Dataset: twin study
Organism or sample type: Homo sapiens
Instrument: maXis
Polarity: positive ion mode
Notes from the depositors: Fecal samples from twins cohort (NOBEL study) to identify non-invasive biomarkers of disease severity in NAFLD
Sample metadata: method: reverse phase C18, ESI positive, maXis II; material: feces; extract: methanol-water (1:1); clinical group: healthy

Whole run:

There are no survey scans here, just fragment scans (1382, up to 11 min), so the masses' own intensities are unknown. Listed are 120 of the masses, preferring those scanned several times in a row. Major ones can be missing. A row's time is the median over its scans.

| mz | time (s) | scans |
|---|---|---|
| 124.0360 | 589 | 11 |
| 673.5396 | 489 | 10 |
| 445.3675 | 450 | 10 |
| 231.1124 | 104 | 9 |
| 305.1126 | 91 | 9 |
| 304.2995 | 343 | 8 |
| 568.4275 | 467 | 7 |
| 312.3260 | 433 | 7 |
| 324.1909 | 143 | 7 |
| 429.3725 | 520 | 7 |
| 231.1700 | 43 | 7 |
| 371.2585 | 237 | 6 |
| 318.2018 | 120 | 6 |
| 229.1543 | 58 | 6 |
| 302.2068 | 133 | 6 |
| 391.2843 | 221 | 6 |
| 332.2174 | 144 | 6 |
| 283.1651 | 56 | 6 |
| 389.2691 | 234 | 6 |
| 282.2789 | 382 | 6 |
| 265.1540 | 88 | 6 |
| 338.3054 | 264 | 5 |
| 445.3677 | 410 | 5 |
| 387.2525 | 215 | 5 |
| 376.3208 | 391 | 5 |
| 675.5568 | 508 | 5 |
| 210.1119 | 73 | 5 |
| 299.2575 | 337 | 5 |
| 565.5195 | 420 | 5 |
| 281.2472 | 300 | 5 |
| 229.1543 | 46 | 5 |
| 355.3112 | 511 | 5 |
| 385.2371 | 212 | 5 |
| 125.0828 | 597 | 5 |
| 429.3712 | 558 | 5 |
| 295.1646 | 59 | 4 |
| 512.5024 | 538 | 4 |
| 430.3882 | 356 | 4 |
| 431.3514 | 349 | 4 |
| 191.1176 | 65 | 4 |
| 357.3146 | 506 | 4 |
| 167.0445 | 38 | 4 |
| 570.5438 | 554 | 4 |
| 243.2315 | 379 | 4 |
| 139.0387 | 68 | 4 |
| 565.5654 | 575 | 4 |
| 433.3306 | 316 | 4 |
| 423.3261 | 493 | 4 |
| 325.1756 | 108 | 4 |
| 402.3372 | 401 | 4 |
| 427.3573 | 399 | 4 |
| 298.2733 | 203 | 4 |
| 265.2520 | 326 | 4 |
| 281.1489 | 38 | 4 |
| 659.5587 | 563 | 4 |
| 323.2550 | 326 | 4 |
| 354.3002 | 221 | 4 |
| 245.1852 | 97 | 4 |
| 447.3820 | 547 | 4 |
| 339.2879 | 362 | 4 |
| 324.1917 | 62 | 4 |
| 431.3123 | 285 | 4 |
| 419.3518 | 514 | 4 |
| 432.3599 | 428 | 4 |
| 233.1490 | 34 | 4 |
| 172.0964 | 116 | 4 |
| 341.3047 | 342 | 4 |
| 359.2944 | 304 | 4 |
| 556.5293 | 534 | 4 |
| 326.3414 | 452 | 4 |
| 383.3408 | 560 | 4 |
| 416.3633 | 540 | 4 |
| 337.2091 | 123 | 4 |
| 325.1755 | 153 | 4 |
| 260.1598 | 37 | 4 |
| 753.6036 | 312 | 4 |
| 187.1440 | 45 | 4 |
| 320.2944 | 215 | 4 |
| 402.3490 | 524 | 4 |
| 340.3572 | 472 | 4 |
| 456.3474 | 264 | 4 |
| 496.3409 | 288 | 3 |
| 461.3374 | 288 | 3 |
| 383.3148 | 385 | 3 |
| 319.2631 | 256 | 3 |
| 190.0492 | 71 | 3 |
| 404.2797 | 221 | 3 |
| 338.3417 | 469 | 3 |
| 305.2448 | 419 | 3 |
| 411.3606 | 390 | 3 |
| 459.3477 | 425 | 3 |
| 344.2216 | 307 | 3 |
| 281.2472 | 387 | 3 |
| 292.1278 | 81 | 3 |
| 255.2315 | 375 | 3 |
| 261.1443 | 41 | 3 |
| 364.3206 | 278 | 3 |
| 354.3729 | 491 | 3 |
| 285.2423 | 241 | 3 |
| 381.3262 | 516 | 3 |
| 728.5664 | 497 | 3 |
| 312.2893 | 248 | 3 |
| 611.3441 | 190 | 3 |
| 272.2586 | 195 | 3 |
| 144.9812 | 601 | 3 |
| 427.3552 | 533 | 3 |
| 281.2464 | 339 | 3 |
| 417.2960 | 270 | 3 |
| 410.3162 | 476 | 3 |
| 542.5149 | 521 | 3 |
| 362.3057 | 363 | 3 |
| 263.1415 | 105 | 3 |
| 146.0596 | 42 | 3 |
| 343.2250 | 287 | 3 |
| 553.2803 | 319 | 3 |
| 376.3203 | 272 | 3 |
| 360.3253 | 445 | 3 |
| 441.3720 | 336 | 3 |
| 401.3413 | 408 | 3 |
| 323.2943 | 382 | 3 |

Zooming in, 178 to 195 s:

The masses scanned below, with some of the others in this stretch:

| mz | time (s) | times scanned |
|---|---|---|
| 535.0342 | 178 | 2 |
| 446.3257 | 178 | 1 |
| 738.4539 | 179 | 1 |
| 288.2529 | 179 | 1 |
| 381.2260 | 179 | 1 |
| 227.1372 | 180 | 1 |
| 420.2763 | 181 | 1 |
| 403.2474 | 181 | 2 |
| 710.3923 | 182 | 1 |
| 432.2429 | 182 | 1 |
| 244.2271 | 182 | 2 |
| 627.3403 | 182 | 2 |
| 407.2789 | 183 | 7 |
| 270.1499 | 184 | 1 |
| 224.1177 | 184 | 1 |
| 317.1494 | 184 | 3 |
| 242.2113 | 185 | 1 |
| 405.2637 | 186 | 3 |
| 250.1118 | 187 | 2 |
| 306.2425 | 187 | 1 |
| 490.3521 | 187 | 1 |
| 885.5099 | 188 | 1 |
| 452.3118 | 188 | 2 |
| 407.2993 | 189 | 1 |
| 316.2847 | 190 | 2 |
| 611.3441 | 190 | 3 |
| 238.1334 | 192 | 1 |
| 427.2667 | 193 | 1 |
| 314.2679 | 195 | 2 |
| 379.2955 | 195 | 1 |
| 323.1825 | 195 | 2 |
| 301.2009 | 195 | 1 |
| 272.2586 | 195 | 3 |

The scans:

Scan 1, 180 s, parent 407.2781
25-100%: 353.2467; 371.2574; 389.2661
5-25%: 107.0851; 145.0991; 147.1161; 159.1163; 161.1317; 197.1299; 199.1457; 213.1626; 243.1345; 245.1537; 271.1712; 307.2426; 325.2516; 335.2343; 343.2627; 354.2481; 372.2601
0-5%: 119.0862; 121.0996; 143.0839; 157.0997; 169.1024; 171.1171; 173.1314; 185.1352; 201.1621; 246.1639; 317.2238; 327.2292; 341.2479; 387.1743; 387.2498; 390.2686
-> [M+H]+ of C24H38O5. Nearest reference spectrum 3-alpha-7-beta-12-keto, C1C(O)C2C(CC(=O)C3(C)C(C(C)CCC(=O)O)CCC23)C2(C)CCC(O)CC12; the fit is partial, so an isomer is as likely. (Steroids and steroid derivatives).
Peak formulas, by exact mass:
- 107.0851 C8H11+
- 119.0862 C9H11+
- 147.1161 C11H15+
- 159.1163 C12H15+
- 161.1317 C12H17+
- 171.1171 C13H15+
- 173.1314 C13H17+
- 213.1626 C16H21+
- 245.1537 C16H21O2+
- 307.2426 C23H31+
- 317.2238 C24H29+
- 325.2516 C23H33O+
- 335.2343 C24H31O+
- 343.2627 C23H35O2+ (loss of CH2O2 + H2O)
- 353.2467 C24H33O2+ (loss of 3 H2O)
- 371.2574 C24H35O3+ (loss of 2 H2O)
- 389.2661 C24H37O4+ (loss of H2O)

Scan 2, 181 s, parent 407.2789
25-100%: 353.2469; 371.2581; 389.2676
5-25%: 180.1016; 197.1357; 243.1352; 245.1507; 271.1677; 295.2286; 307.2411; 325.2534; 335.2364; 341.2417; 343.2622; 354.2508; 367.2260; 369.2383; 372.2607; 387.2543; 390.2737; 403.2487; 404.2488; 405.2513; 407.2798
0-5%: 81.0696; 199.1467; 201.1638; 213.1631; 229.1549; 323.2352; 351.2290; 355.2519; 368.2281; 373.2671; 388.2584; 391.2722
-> [M+H]+ of C24H38O5; best candidate, uncertain: 3-alpha-7-beta-12-keto, CC(CCC(=O)O)C1CCC2C3C(O)CC4CC(O)CCC4(C)C3CC(=O)C12C. Class: Steroids and steroid derivatives.
Peak formulas, by exact mass:
- 81.0696 C6H9+
- 201.1638 C15H21+
- 307.2411 C23H31+
- 325.2534 C23H33O+
- 335.2364 C24H31O+
- 343.2622 C23H35O2+ (loss of CH2O2 + H2O)
- 353.2469 C24H33O2+ (loss of 3 H2O)
- 371.2581 C24H35O3+ (loss of 2 H2O)
- 389.2676 C24H37O4+ (loss of H2O)
- 407.2798 C24H39O5+ (precursor)
Candidates for C24H38O5 [M+H]+, with the chance of each:
- 3-alpha-7-beta-12-keto, CC(CCC(=O)O)C1CCC2C3C(O)CC4CC(O)CCC4(C)C3CC(=O)C12C 0.54
- 3alpha,12beta-Dihydroxy-11-oxo-5beta-cholan-24-oic Acid, CC(CCC(=O)O)C1CCC2C3CCC4CC(O)CCC4(C)C3C(=O)C(O)C12C 0.05
- CC(CCC(=O)O)C1CC(=O)C2C3CCC4CC(O)CCC4(C)C3CC(O)C12C 0.04
- none of these 0.37

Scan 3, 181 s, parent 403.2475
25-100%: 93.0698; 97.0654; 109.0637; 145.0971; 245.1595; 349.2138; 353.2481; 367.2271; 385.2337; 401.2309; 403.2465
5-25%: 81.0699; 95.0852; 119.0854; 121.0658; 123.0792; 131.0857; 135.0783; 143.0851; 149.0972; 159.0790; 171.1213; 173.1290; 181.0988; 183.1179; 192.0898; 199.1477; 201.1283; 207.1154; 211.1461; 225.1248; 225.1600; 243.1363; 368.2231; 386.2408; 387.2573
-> Ion C24H35O5+, likely [M+H]+ of C24H34O5; structure open.

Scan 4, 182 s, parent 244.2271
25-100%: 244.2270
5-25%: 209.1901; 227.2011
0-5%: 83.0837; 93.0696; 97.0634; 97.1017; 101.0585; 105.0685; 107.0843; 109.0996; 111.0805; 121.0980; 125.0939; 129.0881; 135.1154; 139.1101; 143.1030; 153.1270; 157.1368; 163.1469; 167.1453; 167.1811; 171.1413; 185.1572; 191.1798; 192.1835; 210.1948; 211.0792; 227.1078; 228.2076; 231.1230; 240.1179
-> The ion is C14H30NO2+.
Peak formulas, by exact mass:
- 93.0696 C7H9+
- 97.1017 C7H13+
- 101.0585 C5H9O2+
- 107.0843 C8H11+
- 191.1798 C14H23+ (loss of 2 H2O + NH3)
- 209.1901 C14H25O+ (loss of H2O + NH3)
- 227.2011 C14H27O2+ (loss of NH3)
- 244.2270 C14H30NO2+ (precursor)

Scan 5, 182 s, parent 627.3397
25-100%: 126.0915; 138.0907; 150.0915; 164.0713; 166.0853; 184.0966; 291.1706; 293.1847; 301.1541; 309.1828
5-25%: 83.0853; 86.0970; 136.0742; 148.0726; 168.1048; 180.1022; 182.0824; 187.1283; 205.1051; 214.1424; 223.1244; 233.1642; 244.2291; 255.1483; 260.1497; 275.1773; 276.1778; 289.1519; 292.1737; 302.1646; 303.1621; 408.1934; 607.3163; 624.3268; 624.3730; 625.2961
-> Low-mass fragments fit 150.0915 C9H12NO+, 86.0970 C5H12N+, 83.0853 C6H11+.

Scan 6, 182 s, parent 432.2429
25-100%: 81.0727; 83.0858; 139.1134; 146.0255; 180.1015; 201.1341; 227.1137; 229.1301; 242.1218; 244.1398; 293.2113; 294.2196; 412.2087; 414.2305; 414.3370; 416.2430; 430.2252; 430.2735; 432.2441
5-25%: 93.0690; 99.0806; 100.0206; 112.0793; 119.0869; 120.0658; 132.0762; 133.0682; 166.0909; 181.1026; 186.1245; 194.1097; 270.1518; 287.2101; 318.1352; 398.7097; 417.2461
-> Losses from the precursor: H2O to 414.2305. Low-mass fragments fit 120.0658 C4H10NO3+, 83.0858 C6H11+.

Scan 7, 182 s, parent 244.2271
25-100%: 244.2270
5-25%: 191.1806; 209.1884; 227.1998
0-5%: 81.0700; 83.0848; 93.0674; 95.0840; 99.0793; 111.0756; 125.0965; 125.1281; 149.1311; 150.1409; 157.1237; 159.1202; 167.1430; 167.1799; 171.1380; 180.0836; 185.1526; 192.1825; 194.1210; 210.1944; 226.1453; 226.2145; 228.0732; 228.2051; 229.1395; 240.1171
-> The ion is C14H30NO2+.
Peak formulas, by exact mass:
- 81.0700 C6H9+
- 83.0848 C6H11+
- 99.0793 C6H11O+
- 125.0965 C8H13O+
- 149.1311 C11H17+
- 167.1430 C11H19O+
- 167.1799 C12H23+ (loss of C2H7NO2)
- 171.1380 C10H19O2+ (loss of C4H11N)
- 185.1526 C11H21O2+ (loss of C3H9N)
- 209.1884 C14H25O+ (loss of H2O + NH3)
- 226.2145 C14H28NO+ (loss of H2O)
- 227.1998 C14H27O2+ (loss of NH3)
- 244.2270 C14H30NO2+ (precursor)

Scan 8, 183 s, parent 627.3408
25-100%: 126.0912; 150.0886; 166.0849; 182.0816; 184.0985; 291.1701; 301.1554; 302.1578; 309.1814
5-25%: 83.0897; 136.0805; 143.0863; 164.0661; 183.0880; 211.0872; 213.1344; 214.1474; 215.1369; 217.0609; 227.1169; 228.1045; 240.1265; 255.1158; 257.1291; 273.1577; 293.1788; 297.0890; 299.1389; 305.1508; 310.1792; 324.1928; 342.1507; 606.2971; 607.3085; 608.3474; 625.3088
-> Low-mass fragments fit 143.0863 C11H11+.

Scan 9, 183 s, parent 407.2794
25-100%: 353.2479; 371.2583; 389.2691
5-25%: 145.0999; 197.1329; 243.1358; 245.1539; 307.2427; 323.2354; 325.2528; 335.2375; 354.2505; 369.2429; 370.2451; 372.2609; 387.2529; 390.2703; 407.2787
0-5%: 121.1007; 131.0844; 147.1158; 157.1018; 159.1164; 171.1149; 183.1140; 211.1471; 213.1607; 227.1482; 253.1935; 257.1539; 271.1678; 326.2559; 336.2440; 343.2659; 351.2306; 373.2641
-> [M+H]+ of C24H38O5; best candidate, uncertain: 3-alpha-7-beta-12-keto, CC(CCC(=O)O)C1CCC2C3C(O)CC4CC(O)CCC4(C)C3CC(=O)C12C. Class: Steroids and steroid derivatives.
Peak formulas, by exact mass:
- 145.0999 C11H13+
- 157.1018 C12H13+
- 197.1329 C15H17+
- 245.1539 C16H21O2+
- 307.2427 C23H31+
- 323.2354 C23H31O+
- 325.2528 C23H33O+
- 335.2375 C24H31O+
- 353.2479 C24H33O2+ (loss of 3 H2O)
- 371.2583 C24H35O3+ (loss of 2 H2O)
- 389.2691 C24H37O4+ (loss of H2O)
- 407.2787 C24H39O5+ (precursor)
Candidates for C24H38O5 [M+H]+, with the chance of each:
- 3-alpha-7-beta-12-keto, CC(CCC(=O)O)C1CCC2C3C(O)CC4CC(O)CCC4(C)C3CC(=O)C12C 0.56
- 3alpha,12beta-Dihydroxy-11-oxo-5beta-cholan-24-oic Acid, CC(CCC(=O)O)C1CCC2C3CCC4CC(O)CCC4(C)C3C(=O)C(O)C12C 0.05
- CC(CCC(=O)O)C1CC(=O)C2C3CCC4CC(O)CCC4(C)C3CC(O)C12C 0.04
- none of these 0.35

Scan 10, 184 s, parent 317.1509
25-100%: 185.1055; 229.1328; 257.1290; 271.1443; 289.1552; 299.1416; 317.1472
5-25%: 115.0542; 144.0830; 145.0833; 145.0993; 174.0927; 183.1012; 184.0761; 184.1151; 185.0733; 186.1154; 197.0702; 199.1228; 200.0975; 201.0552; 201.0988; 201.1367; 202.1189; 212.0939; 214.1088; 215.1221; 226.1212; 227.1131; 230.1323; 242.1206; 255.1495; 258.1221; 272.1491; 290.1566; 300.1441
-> Ion C17H21N2O4+, likely [M+H]+ of C17H20N2O4; structure open. A better scan would help confirm this.
Peak formulas, by exact mass:
- 115.0542 C9H7+
- 183.1012 C10H15O3+
- 184.0761 C12H10NO+
- 186.1154 C12H14N2+•
- 197.0702 C12H9N2O+
- 199.1228 C13H15N2+
- 201.0552 C12H9O3+
- 214.1088 C13H14N2O+•
- 226.1212 C15H16NO+ (loss of C2H5NO3)
- 229.1328 C14H17N2O+ (loss of C3H4O3)
- 255.1495 C16H19N2O+ (loss of CH2O3)
- 257.1290 C15H17N2O2+ (loss of C2H4O2)
- 271.1443 C16H19N2O2+ (loss of CH2O2)
- 289.1552 C16H21N2O3+ (loss of CO)
- 317.1472 C17H21N2O4+ (precursor)

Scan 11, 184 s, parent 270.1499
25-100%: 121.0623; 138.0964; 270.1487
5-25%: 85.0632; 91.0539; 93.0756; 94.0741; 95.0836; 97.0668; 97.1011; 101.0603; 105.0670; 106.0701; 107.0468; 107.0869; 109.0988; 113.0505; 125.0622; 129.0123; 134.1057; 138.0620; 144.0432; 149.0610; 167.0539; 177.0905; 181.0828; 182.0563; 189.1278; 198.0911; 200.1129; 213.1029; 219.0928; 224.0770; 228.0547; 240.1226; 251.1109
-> The ion is C17H20NO2+. A better scan would help confirm this. Much of the strong signal is not assigned to this ion.

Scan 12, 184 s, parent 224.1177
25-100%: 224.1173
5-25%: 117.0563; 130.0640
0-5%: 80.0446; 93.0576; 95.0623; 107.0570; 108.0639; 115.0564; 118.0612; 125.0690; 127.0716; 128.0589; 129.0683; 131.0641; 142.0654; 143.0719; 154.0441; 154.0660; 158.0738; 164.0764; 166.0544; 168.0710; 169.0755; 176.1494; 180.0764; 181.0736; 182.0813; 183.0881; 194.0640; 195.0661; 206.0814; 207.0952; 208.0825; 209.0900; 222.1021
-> Tentative composition C14H14N3+. A better scan would help confirm this.
Peak formulas, by exact mass:
- 117.0563 C8H7N+•
- 130.0640 C9H8N+ (loss of C5H6N2)
- 142.0654 C10H8N+ (loss of C4H6N2)
- 143.0719 C10H9N+•
- 169.0755 C11H9N2+ (loss of C3H5N)
- 224.1173 C14H14N3+ (precursor)

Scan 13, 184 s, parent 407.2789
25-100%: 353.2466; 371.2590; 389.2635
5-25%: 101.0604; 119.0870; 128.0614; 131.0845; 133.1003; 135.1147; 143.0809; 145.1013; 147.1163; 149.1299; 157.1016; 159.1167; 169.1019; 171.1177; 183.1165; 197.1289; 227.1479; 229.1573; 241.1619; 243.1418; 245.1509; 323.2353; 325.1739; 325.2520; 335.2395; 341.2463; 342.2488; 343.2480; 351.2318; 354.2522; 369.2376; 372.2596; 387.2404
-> [M+H]+ of C24H38O5; best candidate, uncertain: 3-alpha-7-beta-12-keto, CC(CCC(=O)O)C1CCC2C3C(O)CC4CC(O)CCC4(C)C3CC(=O)C12C. Class: Steroids and steroid derivatives.
Peak formulas, by exact mass:
- 101.0604 C5H9O2+
- 131.0845 C10H11+
- 133.1003 C10H13+
- 145.1013 C11H13+
- 147.1163 C11H15+
- 157.1016 C12H13+
- 159.1167 C12H15+
- 169.1019 C13H13+
- 171.1177 C13H15+
- 183.1165 C14H15+
- 229.1573 C16H21O+
- 323.2353 C23H31O+
- 325.2520 C23H33O+
- 341.2463 C23H33O2+
- 343.2480 C19H35O5+ (loss of C5H4)
- 353.2466 C24H33O2+ (loss of 3 H2O)
- 371.2590 C24H35O3+ (loss of 2 H2O)
Candidates for C24H38O5 [M+H]+, with the chance of each:
- 3-alpha-7-beta-12-keto, CC(CCC(=O)O)C1CCC2C3C(O)CC4CC(O)CCC4(C)C3CC(=O)C12C 0.54
- 3alpha,12beta-Dihydroxy-11-oxo-5beta-cholan-24-oic Acid, CC(CCC(=O)O)C1CCC2C3CCC4CC(O)CCC4(C)C3C(=O)C(O)C12C 0.05
- CC(CCC(=O)O)C1CC(=O)C2C3CCC4CC(O)CCC4(C)C3CC(O)C12C 0.04
- none of these 0.37

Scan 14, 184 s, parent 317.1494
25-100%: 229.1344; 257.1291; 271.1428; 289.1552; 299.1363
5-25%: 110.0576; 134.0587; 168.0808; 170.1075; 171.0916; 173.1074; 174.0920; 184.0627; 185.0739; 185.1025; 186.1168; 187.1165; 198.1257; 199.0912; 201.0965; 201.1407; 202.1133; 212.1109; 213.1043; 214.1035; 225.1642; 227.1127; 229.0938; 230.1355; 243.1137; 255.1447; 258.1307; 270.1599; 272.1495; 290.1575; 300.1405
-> Ion C17H21N2O4+, likely [M+H]+ of C17H20N2O4; structure open. Class: Tetrapyrroles and derivatives.
Peak formulas, by exact mass:
- 134.0587 C8H8NO+
- 168.0808 C12H10N+
- 171.0916 C11H11N2+
- 173.1074 C11H13N2+
- 174.0920 C11H12NO+
- 229.1344 C14H17N2O+ (loss of C3H4O3)
- 243.1137 C14H15N2O2+ (loss of C3H6O2)
- 257.1291 C15H17N2O2+ (loss of C2H4O2)
- 271.1428 C16H19N2O2+ (loss of CH2O2)
- 272.1495 C16H20N2O2+•
- 289.1552 C16H21N2O3+ (loss of CO)
- 299.1363 C17H19N2O3+ (loss of H2O)
Candidates for C17H20N2O4 [M+H]+, with the chance of each:
- CCC1=C(C)C(=O)NC1=Cc1[nH]c(C=O)c(CCC(=O)O)c1C (in silico) 0.11
- CCC1=C(C)C(=Cc2[nH]c(C=O)c(CCC(=O)O)c2C)NC1=O (in silico) 0.05
- none of these 0.84

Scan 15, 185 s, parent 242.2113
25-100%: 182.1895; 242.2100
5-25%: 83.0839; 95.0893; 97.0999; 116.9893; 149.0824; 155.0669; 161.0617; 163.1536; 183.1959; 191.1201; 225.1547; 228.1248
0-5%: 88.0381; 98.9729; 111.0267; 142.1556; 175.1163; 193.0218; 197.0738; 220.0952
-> Ion C14H28NO2+, likely [M+H]+ of C14H27NO2; structure open.
Peak formulas, by exact mass:
- 97.0999 C7H13+
- 182.1895 C12H24N+ (loss of C2H4O2)
- 242.2100 C14H28NO2+ (precursor)

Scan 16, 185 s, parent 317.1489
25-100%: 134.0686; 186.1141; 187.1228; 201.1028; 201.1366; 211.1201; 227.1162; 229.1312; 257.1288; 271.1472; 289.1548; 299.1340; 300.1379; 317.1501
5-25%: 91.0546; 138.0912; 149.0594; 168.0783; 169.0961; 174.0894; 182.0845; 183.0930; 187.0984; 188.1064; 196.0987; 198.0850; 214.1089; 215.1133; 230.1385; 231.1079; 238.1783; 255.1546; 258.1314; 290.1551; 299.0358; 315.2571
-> Ion C17H21N2O4+, likely [M+H]+ of C17H20N2O4; structure open.
Peak formulas, by exact mass:
- 91.0546 C7H7+
- 138.0912 C8H12NO+
- 149.0594 C9H9O2+
- 168.0783 C9H12O3+•
- 169.0961 C8H13N2O2+
- 182.0845 C12H10N2+•
- 186.1141 C12H14N2+•
- 187.0984 C12H13NO+•
- 187.1228 C12H15N2+
- 188.1064 C12H14NO+
- 196.0987 C13H12N2+•
- 201.1028 C12H13N2O+
- 211.1201 C11H17NO3+•
- 214.1089 C13H14N2O+•
- 227.1162 C14H15N2O+ (loss of C3H6O3)
- 257.1288 C15H17N2O2+ (loss of C2H4O2)
- 289.1548 C16H21N2O3+ (loss of CO)
- 317.1501 C17H21N2O4+ (precursor)

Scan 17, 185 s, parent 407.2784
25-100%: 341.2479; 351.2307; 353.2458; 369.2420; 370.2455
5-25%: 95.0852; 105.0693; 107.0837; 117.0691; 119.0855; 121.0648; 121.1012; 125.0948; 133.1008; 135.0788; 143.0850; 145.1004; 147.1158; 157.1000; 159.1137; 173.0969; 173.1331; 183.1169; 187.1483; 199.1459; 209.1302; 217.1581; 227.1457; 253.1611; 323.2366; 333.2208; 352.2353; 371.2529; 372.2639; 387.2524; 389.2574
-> Tentative composition C24H39O5+.

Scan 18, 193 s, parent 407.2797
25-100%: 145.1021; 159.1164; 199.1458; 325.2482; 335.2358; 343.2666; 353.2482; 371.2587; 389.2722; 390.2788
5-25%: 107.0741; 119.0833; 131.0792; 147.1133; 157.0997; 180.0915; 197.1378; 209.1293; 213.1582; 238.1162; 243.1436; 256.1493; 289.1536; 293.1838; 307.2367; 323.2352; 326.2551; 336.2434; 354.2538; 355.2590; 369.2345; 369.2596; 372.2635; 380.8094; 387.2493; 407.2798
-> The ion is C24H39O5+. A better scan would help confirm this.

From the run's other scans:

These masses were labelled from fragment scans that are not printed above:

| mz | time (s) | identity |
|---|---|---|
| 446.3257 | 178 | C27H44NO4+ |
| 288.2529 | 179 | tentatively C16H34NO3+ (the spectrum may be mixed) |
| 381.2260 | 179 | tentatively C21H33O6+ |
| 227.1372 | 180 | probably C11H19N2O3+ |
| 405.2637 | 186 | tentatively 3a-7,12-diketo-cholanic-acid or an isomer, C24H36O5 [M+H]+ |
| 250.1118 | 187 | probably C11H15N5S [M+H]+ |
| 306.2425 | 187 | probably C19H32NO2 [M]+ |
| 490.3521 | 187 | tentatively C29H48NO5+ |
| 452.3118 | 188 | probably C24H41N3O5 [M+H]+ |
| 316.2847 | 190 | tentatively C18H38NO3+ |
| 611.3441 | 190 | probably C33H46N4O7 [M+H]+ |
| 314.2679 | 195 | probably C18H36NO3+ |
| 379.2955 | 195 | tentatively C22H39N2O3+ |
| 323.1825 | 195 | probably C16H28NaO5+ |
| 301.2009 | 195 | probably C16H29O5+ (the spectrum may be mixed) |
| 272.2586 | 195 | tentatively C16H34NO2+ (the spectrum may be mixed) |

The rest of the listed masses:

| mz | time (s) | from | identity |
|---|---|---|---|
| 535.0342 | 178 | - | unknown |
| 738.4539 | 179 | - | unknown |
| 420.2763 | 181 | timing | probably [M+NH4]+ of the molecule that gives 403.2474 (C24H34O5) |
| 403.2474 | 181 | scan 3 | probably C24H34O5 [M+H]+ |
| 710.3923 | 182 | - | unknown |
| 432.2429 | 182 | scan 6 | unknown |
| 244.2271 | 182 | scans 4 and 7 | C14H30NO2+ |
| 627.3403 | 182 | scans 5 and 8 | unknown |
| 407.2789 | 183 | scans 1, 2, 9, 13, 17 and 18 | tentatively 3-alpha-7-beta-12-keto or an isomer, C24H38O5 [M+H]+ |
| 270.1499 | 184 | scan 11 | probably C17H20NO2+ (the spectrum may be mixed) |
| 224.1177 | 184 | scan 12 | tentatively C14H14N3+ |
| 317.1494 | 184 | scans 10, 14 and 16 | probably C17H20N2O4 [M+H]+ |
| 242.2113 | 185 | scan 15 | probably C14H27NO2 [M+H]+ |
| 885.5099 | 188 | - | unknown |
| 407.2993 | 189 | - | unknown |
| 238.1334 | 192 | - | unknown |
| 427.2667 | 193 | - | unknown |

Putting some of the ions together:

- At 181 s, 2 masses probably come from one molecule, C24H34O5: 403.2474 [M+H]+ and 420.2763 [M+NH4]+.